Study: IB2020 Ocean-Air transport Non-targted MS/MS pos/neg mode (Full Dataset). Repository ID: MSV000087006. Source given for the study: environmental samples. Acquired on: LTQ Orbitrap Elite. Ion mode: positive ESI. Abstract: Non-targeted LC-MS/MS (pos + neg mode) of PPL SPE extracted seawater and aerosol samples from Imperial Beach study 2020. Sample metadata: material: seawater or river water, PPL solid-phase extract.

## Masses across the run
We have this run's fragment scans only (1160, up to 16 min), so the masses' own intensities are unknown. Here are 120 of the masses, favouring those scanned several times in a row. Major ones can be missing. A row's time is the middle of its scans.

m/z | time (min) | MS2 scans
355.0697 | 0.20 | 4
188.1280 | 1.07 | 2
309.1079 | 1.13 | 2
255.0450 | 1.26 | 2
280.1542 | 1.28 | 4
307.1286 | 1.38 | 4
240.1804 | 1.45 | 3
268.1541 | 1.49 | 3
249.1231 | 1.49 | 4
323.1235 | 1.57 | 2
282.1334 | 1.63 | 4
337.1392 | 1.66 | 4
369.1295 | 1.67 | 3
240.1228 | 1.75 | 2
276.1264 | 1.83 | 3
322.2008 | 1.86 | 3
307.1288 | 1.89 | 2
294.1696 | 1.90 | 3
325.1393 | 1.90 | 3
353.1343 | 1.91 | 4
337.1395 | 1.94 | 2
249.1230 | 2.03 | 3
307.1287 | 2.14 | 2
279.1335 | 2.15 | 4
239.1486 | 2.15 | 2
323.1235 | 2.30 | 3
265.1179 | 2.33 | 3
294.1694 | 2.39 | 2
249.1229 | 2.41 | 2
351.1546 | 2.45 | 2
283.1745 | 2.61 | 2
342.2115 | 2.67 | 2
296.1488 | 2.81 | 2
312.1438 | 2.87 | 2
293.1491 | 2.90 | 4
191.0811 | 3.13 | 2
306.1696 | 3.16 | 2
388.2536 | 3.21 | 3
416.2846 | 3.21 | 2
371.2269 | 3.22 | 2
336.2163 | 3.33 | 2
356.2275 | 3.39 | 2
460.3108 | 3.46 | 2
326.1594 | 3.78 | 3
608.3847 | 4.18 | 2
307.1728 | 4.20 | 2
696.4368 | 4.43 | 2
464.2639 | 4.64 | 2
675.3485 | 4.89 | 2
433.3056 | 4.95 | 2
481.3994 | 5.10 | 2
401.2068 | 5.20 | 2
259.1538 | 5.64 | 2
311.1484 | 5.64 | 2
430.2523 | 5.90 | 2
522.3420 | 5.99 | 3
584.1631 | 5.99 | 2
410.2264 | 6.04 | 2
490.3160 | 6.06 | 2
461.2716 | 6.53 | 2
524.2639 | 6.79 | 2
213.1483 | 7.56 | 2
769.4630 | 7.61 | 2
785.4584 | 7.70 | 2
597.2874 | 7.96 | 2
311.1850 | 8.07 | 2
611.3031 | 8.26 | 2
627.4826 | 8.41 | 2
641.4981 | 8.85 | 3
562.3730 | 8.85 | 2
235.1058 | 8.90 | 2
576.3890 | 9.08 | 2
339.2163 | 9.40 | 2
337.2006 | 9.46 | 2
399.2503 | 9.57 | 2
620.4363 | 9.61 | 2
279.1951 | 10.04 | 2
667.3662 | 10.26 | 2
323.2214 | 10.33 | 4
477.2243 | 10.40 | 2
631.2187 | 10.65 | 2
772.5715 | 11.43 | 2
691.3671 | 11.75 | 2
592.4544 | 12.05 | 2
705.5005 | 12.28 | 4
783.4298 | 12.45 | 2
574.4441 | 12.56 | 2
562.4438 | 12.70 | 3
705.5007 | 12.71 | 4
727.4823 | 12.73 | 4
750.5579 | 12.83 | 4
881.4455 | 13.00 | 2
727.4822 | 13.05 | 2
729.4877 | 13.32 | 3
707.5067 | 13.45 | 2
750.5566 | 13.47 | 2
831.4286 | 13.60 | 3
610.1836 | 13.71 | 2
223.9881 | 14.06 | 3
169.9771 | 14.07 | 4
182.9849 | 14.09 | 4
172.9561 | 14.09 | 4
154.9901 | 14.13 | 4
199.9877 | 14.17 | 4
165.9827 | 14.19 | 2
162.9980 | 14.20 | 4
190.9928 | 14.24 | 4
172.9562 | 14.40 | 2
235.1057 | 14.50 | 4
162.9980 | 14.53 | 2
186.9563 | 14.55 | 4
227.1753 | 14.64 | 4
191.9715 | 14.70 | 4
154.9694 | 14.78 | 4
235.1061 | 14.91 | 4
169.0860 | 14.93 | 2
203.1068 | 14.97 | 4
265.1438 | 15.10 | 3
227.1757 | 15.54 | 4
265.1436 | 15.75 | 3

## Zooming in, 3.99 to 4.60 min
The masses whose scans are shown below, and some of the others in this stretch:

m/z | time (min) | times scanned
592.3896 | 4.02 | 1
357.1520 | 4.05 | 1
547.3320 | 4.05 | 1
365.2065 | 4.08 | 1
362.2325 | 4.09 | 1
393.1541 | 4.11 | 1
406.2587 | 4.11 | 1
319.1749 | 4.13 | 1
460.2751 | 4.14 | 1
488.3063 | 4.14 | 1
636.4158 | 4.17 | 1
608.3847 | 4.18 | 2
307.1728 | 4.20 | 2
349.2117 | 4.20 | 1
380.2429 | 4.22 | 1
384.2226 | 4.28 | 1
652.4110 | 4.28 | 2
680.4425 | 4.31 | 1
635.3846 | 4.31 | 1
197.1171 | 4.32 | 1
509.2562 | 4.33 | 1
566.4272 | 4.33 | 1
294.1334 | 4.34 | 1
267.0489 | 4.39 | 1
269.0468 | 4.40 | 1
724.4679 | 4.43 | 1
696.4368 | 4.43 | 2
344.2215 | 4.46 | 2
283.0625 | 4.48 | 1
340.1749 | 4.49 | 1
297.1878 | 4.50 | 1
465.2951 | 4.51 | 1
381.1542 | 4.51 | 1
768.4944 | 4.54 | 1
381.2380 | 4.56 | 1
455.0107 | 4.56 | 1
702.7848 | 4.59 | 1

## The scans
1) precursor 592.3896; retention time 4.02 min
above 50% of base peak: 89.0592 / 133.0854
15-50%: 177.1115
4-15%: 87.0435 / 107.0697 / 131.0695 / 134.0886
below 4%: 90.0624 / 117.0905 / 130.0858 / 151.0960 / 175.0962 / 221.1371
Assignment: Likely formula C26H54O13 ([M+NH4]+, ion C26H58NO13+). Estimated probability 0.77. Likely class: Organooxygen compounds.
Peak formulas, by exact mass:
177.1115 C8H17O4+
133.0854 C6H13O3+
131.0695 C6H11O3+
107.0697 C4H11O3+
89.0592 C4H9O2+
87.0435 C4H7O2+
Structure candidates for C26H54O13 [M+NH4]+, most likely first:
CCOCCOCCOCCOCCOCCOCCOCCOCCOCCOCCOCCOCCO: 43%
OCCOCCOCCOCCOCCOCCCCOCCOCCOCCOCCOCCOCCO: 5%
other: 52%

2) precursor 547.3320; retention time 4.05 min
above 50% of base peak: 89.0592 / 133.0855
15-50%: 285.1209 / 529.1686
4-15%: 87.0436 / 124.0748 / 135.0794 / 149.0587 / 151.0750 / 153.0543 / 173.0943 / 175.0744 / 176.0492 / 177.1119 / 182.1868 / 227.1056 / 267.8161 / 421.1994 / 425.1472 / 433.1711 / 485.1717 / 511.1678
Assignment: Likely dodecaethylene glycol, OCCOCCOCCOCCOCCOCCOCCOCCOCCOCCOCCOCCO (C24H50O13, [M+H]+). Estimated probability 0.83. Likely class: Organooxygen compounds.
Peak formulas, by exact mass:
227.1056 C15H15O2+
177.1119 C8H17O4+ (*CCOCCOCCOCCO)
175.0744 C11H11O2+
173.0943 C12H13O+
153.0543 C8H9O3+
151.0750 C9H11O2+
149.0587 C9H9O2+
135.0794 C9H11O+
133.0855 C6H13O3+ (*CCOCCOCCO)
89.0592 C4H9O2+ (*CCOCCO)
87.0436 C4H7O2+
Structure candidates for C24H50O13 [M+H]+, most likely first:
dodecaethylene glycol, OCCOCCOCCOCCOCCOCCOCCOCCOCCOCCOCCOCCO: 83%
OCCOCCOCCOCCOCCOCCCCOCCOCCOCCOCCOCCOO: 4%
other: 13%

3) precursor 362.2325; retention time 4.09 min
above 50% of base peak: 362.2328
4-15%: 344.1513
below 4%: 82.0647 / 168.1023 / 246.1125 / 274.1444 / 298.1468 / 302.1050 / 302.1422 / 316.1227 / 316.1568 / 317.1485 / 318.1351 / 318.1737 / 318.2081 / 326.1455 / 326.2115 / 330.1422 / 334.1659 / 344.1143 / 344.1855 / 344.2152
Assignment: The ion is C21H32NO4+. This scan alone may not settle the call.

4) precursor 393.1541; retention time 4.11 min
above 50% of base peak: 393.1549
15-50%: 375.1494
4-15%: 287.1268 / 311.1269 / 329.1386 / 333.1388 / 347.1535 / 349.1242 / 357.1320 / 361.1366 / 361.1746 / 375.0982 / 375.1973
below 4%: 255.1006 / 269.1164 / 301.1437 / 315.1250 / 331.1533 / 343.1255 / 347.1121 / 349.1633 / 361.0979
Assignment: Precursor loses 2 H2O to 357.1320, CO2 to 349.1633.

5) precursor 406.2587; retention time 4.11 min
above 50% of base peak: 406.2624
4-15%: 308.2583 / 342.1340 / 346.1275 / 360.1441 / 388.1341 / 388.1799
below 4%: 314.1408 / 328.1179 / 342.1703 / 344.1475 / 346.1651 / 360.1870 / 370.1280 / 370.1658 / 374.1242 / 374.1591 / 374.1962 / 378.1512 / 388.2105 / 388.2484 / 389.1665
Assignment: Unknown.

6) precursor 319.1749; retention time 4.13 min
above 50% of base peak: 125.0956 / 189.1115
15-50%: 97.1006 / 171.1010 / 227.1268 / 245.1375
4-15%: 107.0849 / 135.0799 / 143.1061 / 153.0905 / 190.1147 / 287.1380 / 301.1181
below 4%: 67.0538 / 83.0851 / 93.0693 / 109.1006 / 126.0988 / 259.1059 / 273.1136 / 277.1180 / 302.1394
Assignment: Likely formula C15H26O7 ([M+H]+, ion C15H27O7+). Estimated probability 0.96.
Peak formulas, by exact mass:
245.1375 C12H21O5+
227.1268 C12H19O4+
189.1115 C9H17O4+
171.1010 C9H15O3+
153.0905 C9H13O2+
143.1061 C8H15O2+
135.0799 C9H11O+
125.0956 C8H13O+
107.0849 C8H11+
97.1006 C7H13+

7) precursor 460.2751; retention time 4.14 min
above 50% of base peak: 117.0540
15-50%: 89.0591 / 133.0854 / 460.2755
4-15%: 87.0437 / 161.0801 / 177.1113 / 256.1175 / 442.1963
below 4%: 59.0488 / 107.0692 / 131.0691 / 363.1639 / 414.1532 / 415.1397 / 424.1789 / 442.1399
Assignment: Likely COC(=O)COCCOCCOCCOCCOCCOCCOCCOCCO (C19H38O11, [M+NH4]+). Estimated probability 0.72. Likely class: Carboxylic acids and derivatives.
Peak formulas, by exact mass:
460.2755 C19H42NO11+ (precursor)
177.1113 C8H17O4+ (*CCOCCOCCOCCO)
161.0801 C7H13O4+
133.0854 C6H13O3+ (*CCOCCOCCO)
117.0540 C5H9O3+
89.0591 C4H9O2+ (*CCOCCO)
87.0437 C4H7O2+
Structure candidates for C19H38O11 [M+NH4]+, most likely first:
COC(=O)COCCOCCOCCOCCOCCOCCOCCOCCO: 72%
O=C(O)CCOCCOCCOCCOCCOCCOCCOCCOCCO: 5%
other: 23%

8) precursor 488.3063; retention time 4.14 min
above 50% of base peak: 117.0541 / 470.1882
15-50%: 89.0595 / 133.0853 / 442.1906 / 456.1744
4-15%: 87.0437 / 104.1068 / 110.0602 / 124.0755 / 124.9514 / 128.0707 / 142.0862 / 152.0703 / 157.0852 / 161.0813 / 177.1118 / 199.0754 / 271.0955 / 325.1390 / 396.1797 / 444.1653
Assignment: Ion formula probably C21H46NO11+. Estimated probability 0.60.
Peak formulas, by exact mass:
177.1118 C8H17O4+
157.0852 C8H13O3+
152.0703 C8H10NO2+
142.0862 C7H12NO2+
133.0853 C6H13O3+
128.0707 C6H10NO2+
124.0755 C7H10NO+
117.0541 C5H9O3+
110.0602 C6H8NO+
104.1068 C5H14NO+
89.0595 C4H9O2+
87.0437 C4H7O2+

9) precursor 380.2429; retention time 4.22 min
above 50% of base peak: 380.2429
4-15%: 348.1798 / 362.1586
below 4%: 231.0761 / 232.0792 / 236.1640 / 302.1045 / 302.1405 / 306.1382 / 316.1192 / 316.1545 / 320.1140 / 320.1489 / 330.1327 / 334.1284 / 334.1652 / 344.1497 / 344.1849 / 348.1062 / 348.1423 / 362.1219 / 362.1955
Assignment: Ion formula probably C21H34NO5+. Another ion of the same compound would help confirm this.

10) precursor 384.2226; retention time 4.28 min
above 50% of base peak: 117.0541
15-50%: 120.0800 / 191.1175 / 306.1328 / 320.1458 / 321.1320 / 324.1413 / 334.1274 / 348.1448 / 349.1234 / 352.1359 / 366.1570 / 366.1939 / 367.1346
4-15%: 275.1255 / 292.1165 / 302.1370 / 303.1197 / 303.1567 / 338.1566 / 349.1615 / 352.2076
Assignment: Fragments with one fitting formula: 120.0800 C8H10N+, 117.0541 C5H9O3+. Commonly read as 120.0800 (phenylalanine immonium), though other structures fit.

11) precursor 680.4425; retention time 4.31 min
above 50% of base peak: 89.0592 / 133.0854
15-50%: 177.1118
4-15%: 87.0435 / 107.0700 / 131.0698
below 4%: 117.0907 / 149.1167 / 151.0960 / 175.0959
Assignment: Likely formula C30H62O15 ([M+NH4]+, ion C30H66NO15+). Estimated probability 0.87. Likely class: Organooxygen compounds.
Peak formulas, by exact mass:
177.1118 C8H17O4+
133.0854 C6H13O3+
131.0698 C6H11O3+
107.0700 C4H11O3+
89.0592 C4H9O2+
87.0435 C4H7O2+
Structure candidates for C30H62O15 [M+NH4]+, most likely first:
CCOCCOCCOCCOCCOCCOCCOCCOCCOCCOCCOCCOCCOCCOCCO: 43%
OCCOCCOCCOCCOCCOCCOCCCCOCCOCCOCCOCCOCCOCCOCCO: 17%
other: 40%

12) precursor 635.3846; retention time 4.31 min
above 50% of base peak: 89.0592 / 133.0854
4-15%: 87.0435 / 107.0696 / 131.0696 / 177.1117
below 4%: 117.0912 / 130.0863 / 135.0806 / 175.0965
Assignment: Likely HO-PEG14-OH, OCCOCCOCCOCCOCCOCCOCCOCCOCCOCCOCCOCCOCCOCCO (C28H58O15, [M+H]+). Estimated probability 0.71. Likely class: Organooxygen compounds.
Peak formulas, by exact mass:
177.1117 C8H17O4+ (*CCOCCOCCOCCO)
133.0854 C6H13O3+ (*CCOCCOCCO)
131.0696 C6H11O3+
107.0696 C4H11O3+ (*OCCOCCO)
89.0592 C4H9O2+ (*CCOCCO)
87.0435 C4H7O2+
Structure candidates for C28H58O15 [M+H]+, most likely first:
HO-PEG14-OH, OCCOCCOCCOCCOCCOCCOCCOCCOCCOCCOCCOCCOCCOCCO: 71%
other: 29%

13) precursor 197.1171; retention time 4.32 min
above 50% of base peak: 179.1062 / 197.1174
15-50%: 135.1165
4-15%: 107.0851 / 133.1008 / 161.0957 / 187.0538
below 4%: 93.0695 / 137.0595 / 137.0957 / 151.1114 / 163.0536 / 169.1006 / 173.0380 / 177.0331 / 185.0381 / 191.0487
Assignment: [M+H]+ of C11H16O3; a weak lead is Loliolide, CC1(C)CC(O)CC2(C)OC(=O)C=C12 or something close to it. Estimated probability 0.54.
Peak formulas, by exact mass:
197.1174 C11H17O3+ (precursor)
179.1062 C11H15O2+
161.0957 C11H13O+
135.1165 C10H15+
133.1008 C10H13+
107.0851 C8H11+
Structure candidates for C11H16O3 [M+H]+, most likely first:
Loliolide, CC1(C)CC(O)CC2(C)OC(=O)C=C12: 41%
other: 59%

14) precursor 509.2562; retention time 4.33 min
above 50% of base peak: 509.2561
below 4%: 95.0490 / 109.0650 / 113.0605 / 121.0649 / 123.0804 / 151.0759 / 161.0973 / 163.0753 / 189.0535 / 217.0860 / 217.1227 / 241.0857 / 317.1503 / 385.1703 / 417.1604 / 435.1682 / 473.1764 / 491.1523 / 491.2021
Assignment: The ion is C21H42NaO12+. Another ion of the same compound would help confirm this.

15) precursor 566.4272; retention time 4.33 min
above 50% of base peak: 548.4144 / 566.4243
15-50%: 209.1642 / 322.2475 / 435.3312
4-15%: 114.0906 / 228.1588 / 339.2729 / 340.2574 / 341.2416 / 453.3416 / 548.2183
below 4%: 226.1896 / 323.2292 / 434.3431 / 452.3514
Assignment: Tentatively O=C1CCCCCNC(=O)CCCCCNC(=O)CCCCCNC(=O)CCCCCNC(=O)CCCCCN1 (C30H55N5O5, [M+H]+). Estimated probability 0.56.
Peak formulas, by exact mass:
566.4243 C30H56N5O5+ (precursor)
548.4144 C30H54N5O4+
453.3416 C24H45N4O4+
435.3312 C24H43N4O3+
341.2416 C18H33N2O4+
340.2574 C18H34N3O3+
339.2729 C18H35N4O2+
322.2475 C18H32N3O2+
228.1588 C12H22NO3+
209.1642 C12H21N2O+
114.0906 C6H12NO+
Structure candidates for C30H55N5O5 [M+H]+, most likely first:
O=C1CCCCCNC(=O)CCCCCNC(=O)CCCCCNC(=O)CCCCCNC(=O)CCCCCN1: 56%
other: 44%

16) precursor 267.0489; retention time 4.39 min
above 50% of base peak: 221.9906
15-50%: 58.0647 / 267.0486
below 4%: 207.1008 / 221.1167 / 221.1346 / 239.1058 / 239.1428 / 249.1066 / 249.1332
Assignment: Tentatively 5-Bromo-DMT, CN(C)CCc1c[nH]c2ccc(Br)cc12 (C12H15BrN2, [M+H]+). Estimated probability 0.52.
Peak formulas, by exact mass:
267.0486 C12H16BrN2+ (precursor)
221.9906 C10H9BrN+
58.0647 C3H8N+
Structure candidates for C12H15BrN2 [M+H]+, most likely first:
5-Bromo-DMT, CN(C)CCc1c[nH]c2ccc(Br)cc12: 52%
2-(6-bromo-1H-indol-3-yl)-N,N-dimethylethanamine, CN(C)CCc1c[nH]c2cc(Br)ccc12: 10%
other: 38%

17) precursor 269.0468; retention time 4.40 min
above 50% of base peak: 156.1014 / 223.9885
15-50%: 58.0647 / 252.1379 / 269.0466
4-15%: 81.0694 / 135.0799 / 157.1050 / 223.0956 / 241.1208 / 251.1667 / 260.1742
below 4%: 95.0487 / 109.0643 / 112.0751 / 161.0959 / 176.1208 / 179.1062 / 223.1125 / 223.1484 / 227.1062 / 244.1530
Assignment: Precursor loses C2H7N to 223.9885. Fragments with one fitting formula: 135.0799 C9H11O+, 58.0647 C3H8N+.

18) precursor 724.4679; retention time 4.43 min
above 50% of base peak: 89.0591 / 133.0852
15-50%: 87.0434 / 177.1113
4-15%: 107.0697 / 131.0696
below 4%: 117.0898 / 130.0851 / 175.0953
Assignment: Ion formula probably C32H70NO16+. Estimated probability 0.59.
Peak formulas, by exact mass:
177.1113 C8H17O4+
133.0852 C6H13O3+
131.0696 C6H11O3+
107.0697 C4H11O3+
89.0591 C4H9O2+
87.0434 C4H7O2+
Structure candidates for C32H66O16 [M+NH4]+, most likely first:
OCCOCCOCCOCCOCCOCCOCCOCCCCOCCOCCOCCOCCOCCOCCOCCO (in silico): 11%
CCOCCOCCOCCOCCOCCOCCOCCOCCOCCOCCOCCOCCOCCOCCOCCO: 4%
other: 85%

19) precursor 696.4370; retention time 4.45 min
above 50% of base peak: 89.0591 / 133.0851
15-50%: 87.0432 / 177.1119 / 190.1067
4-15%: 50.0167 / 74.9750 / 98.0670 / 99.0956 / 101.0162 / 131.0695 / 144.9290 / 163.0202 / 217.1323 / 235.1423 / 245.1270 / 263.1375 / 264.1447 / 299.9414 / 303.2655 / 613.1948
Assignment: Ion formula probably C30H66NO16+. Estimated probability 0.84.
Peak formulas, by exact mass:
190.1067 C8H16NO4+
177.1119 C8H17O4+
133.0851 C6H13O3+
131.0695 C6H11O3+
89.0591 C4H9O2+
87.0432 C4H7O2+

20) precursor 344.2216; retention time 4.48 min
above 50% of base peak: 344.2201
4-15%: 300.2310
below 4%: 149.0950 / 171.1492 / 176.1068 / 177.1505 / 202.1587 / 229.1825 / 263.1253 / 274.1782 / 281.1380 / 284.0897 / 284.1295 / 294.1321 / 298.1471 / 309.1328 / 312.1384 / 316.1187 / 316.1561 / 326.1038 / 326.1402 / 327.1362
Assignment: Ion formula probably C21H30NO3+. Estimated probability 0.69.
Peak formulas, by exact mass:
344.2201 C21H30NO3+ (precursor)
300.2310 C20H30NO+
274.1782 C17H24NO2+
202.1587 C14H20N+
176.1068 C11H14NO+
149.0950 C10H13O+
Structure candidates for C21H29NO3 [M+H]+, most likely first:
CCc1cc(CCC2(C3CCCC3)CC(O)=CC(=O)O2)cc(CC)n1: 10%
other: 90%

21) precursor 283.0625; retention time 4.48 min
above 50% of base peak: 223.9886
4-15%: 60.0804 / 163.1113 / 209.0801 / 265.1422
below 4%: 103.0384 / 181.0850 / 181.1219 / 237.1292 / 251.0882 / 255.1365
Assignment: Precursor loses C3H9N to 223.9886. Fragments with one fitting formula: 163.1113 C11H15O+.

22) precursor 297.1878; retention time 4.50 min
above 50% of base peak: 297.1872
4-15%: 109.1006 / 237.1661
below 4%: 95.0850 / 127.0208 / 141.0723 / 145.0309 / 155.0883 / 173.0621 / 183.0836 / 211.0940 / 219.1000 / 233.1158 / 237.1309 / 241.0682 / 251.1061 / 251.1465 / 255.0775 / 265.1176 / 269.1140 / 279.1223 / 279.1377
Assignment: Ranked ion formulas (unconfirmed): C17H29O2S+, score 0.76. Under C17H29O2S+: assigned ions: 237.1661 C15H25S+, 183.0836 C10H15OS+, 173.0621 C8H13O2S+, 155.0883 C9H15S+, 145.0309 C6H9O2S+, 141.0723 C8H13S+, 127.0208 C6H7OS+, 109.1006 C8H13+, 95.0850 C7H11+. Precursor loses C2H4O2 to 237.1661.

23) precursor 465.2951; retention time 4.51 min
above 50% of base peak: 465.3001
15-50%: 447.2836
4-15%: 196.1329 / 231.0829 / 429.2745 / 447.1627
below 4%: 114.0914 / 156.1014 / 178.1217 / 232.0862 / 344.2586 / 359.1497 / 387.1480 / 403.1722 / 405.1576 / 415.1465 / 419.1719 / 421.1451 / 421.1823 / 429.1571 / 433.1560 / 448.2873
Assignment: Precursor loses H2O to 447.2836. Fragments with one fitting formula: 156.1014 C8H14NO2+.

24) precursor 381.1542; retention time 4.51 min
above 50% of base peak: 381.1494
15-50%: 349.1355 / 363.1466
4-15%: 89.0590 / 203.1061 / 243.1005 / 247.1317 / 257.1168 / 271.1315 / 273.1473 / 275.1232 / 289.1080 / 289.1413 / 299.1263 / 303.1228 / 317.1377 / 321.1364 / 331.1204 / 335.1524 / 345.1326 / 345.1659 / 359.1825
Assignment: Precursor loses 2 H2O to 345.1326, CH2O2 + H2O to 317.1377. Fragments with one fitting formula: 89.0590 C4H9O2+. Commonly read as 89.0590 (polyethylene glycol unit), though other structures fit.

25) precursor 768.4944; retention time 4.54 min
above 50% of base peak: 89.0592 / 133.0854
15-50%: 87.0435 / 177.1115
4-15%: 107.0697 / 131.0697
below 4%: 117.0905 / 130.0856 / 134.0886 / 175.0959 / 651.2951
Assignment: Likely formula C34H70O17 ([M+NH4]+, ion C34H74NO17+). Estimated probability 0.90.
Peak formulas, by exact mass:
177.1115 C8H17O4+
133.0854 C6H13O3+
131.0697 C6H11O3+
107.0697 C4H11O3+
89.0592 C4H9O2+
87.0435 C4H7O2+
Structure candidates for C34H70O17 [M+NH4]+, most likely first:
CCC(CO)(COCCOCCOCCOCCOCCOCCOCCO)COCCOCCOCCOCCOCCOCCOCCO (in silico): 7%
CCC(COCCOCCOCCOCCO)(COCCOCCOCCOCCOCCO)COCCOCCOCCOCCOCCO (in silico): 4%
other: 89%

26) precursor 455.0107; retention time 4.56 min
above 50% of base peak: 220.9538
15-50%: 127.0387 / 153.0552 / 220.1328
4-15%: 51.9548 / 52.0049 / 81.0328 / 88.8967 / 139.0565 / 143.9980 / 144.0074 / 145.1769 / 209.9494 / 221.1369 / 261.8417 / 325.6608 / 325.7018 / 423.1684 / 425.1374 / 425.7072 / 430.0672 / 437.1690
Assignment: Fragments with one fitting formula: 127.0387 C6H7O3+, 81.0328 C5H5O+.

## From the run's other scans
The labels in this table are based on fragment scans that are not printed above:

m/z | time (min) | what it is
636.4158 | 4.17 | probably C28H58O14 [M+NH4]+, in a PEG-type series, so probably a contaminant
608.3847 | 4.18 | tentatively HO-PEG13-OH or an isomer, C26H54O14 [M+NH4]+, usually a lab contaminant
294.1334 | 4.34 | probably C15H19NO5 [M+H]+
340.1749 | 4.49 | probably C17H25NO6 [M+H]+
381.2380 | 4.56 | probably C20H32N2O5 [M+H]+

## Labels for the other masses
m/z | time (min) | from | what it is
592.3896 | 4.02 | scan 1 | probably C26H54O13 [M+NH4]+, in a PEG-type series, so probably a contaminant
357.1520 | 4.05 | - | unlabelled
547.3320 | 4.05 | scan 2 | likely dodecaethylene glycol, C24H50O13 [M+H]+, usually a lab contaminant
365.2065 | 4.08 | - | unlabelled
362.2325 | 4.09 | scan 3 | probably C21H32NO4+
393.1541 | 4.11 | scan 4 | unlabelled
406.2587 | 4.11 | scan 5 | unlabelled
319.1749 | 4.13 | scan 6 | probably C15H26O7 [M+H]+
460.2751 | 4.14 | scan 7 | likely COC(=O)COCCOCCOCCOCCOCCOCCOCCOCCO, C19H38O11 [M+NH4]+, usually a lab contaminant
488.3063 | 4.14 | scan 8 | tentatively C21H46NO11+
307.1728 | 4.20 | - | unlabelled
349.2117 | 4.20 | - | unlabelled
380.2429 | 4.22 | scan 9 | tentatively C21H34NO5+
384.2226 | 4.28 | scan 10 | unlabelled
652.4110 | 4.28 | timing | probably [M+NH4]+ of the molecule that gives 635.3846 (likely HO-PEG14-OH), usually a lab contaminant
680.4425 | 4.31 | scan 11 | probably C30H62O15 [M+NH4]+, in a PEG-type series, so probably a contaminant
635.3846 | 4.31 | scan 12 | likely HO-PEG14-OH, C28H58O15 [M+H]+, usually a lab contaminant
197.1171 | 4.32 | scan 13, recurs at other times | tentatively Loliolide or an isomer, C11H16O3 [M+H]+ (perhaps background, or a peak's tail)
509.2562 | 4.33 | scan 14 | probably C21H42NaO12+
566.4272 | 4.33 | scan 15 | tentatively O=C1CCCCCNC(=O)CCCCCNC(=O)CCCCCNC(=O)CCCCCNC(=O)CCCCCN1, C30H55N5O5 [M+H]+, usually a lab contaminant
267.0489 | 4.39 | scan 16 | tentatively 5-Bromo-DMT, C12H15BrN2 [M+H]+
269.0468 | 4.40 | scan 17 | unlabelled
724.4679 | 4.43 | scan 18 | tentatively C32H70NO16+, in a PEG-type series, so probably a contaminant
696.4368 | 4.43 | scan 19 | tentatively C30H66NO16+, in a PEG-type series, so probably a contaminant
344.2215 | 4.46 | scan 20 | tentatively C21H30NO3+
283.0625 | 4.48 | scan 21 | unlabelled
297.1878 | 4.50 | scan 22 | unlabelled
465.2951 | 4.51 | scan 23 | unlabelled
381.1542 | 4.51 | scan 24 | unlabelled
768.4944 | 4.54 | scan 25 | probably C34H70O17 [M+NH4]+, in a PEG-type series, so probably a contaminant
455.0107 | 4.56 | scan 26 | unlabelled
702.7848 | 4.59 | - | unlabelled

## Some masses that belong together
- At 4.31 min, 2 masses probably come from one molecule, likely HO-PEG14-OH (C28H58O15), usually a lab contaminant: 635.3846 [M+H]+ and 652.4110 [M+NH4]+.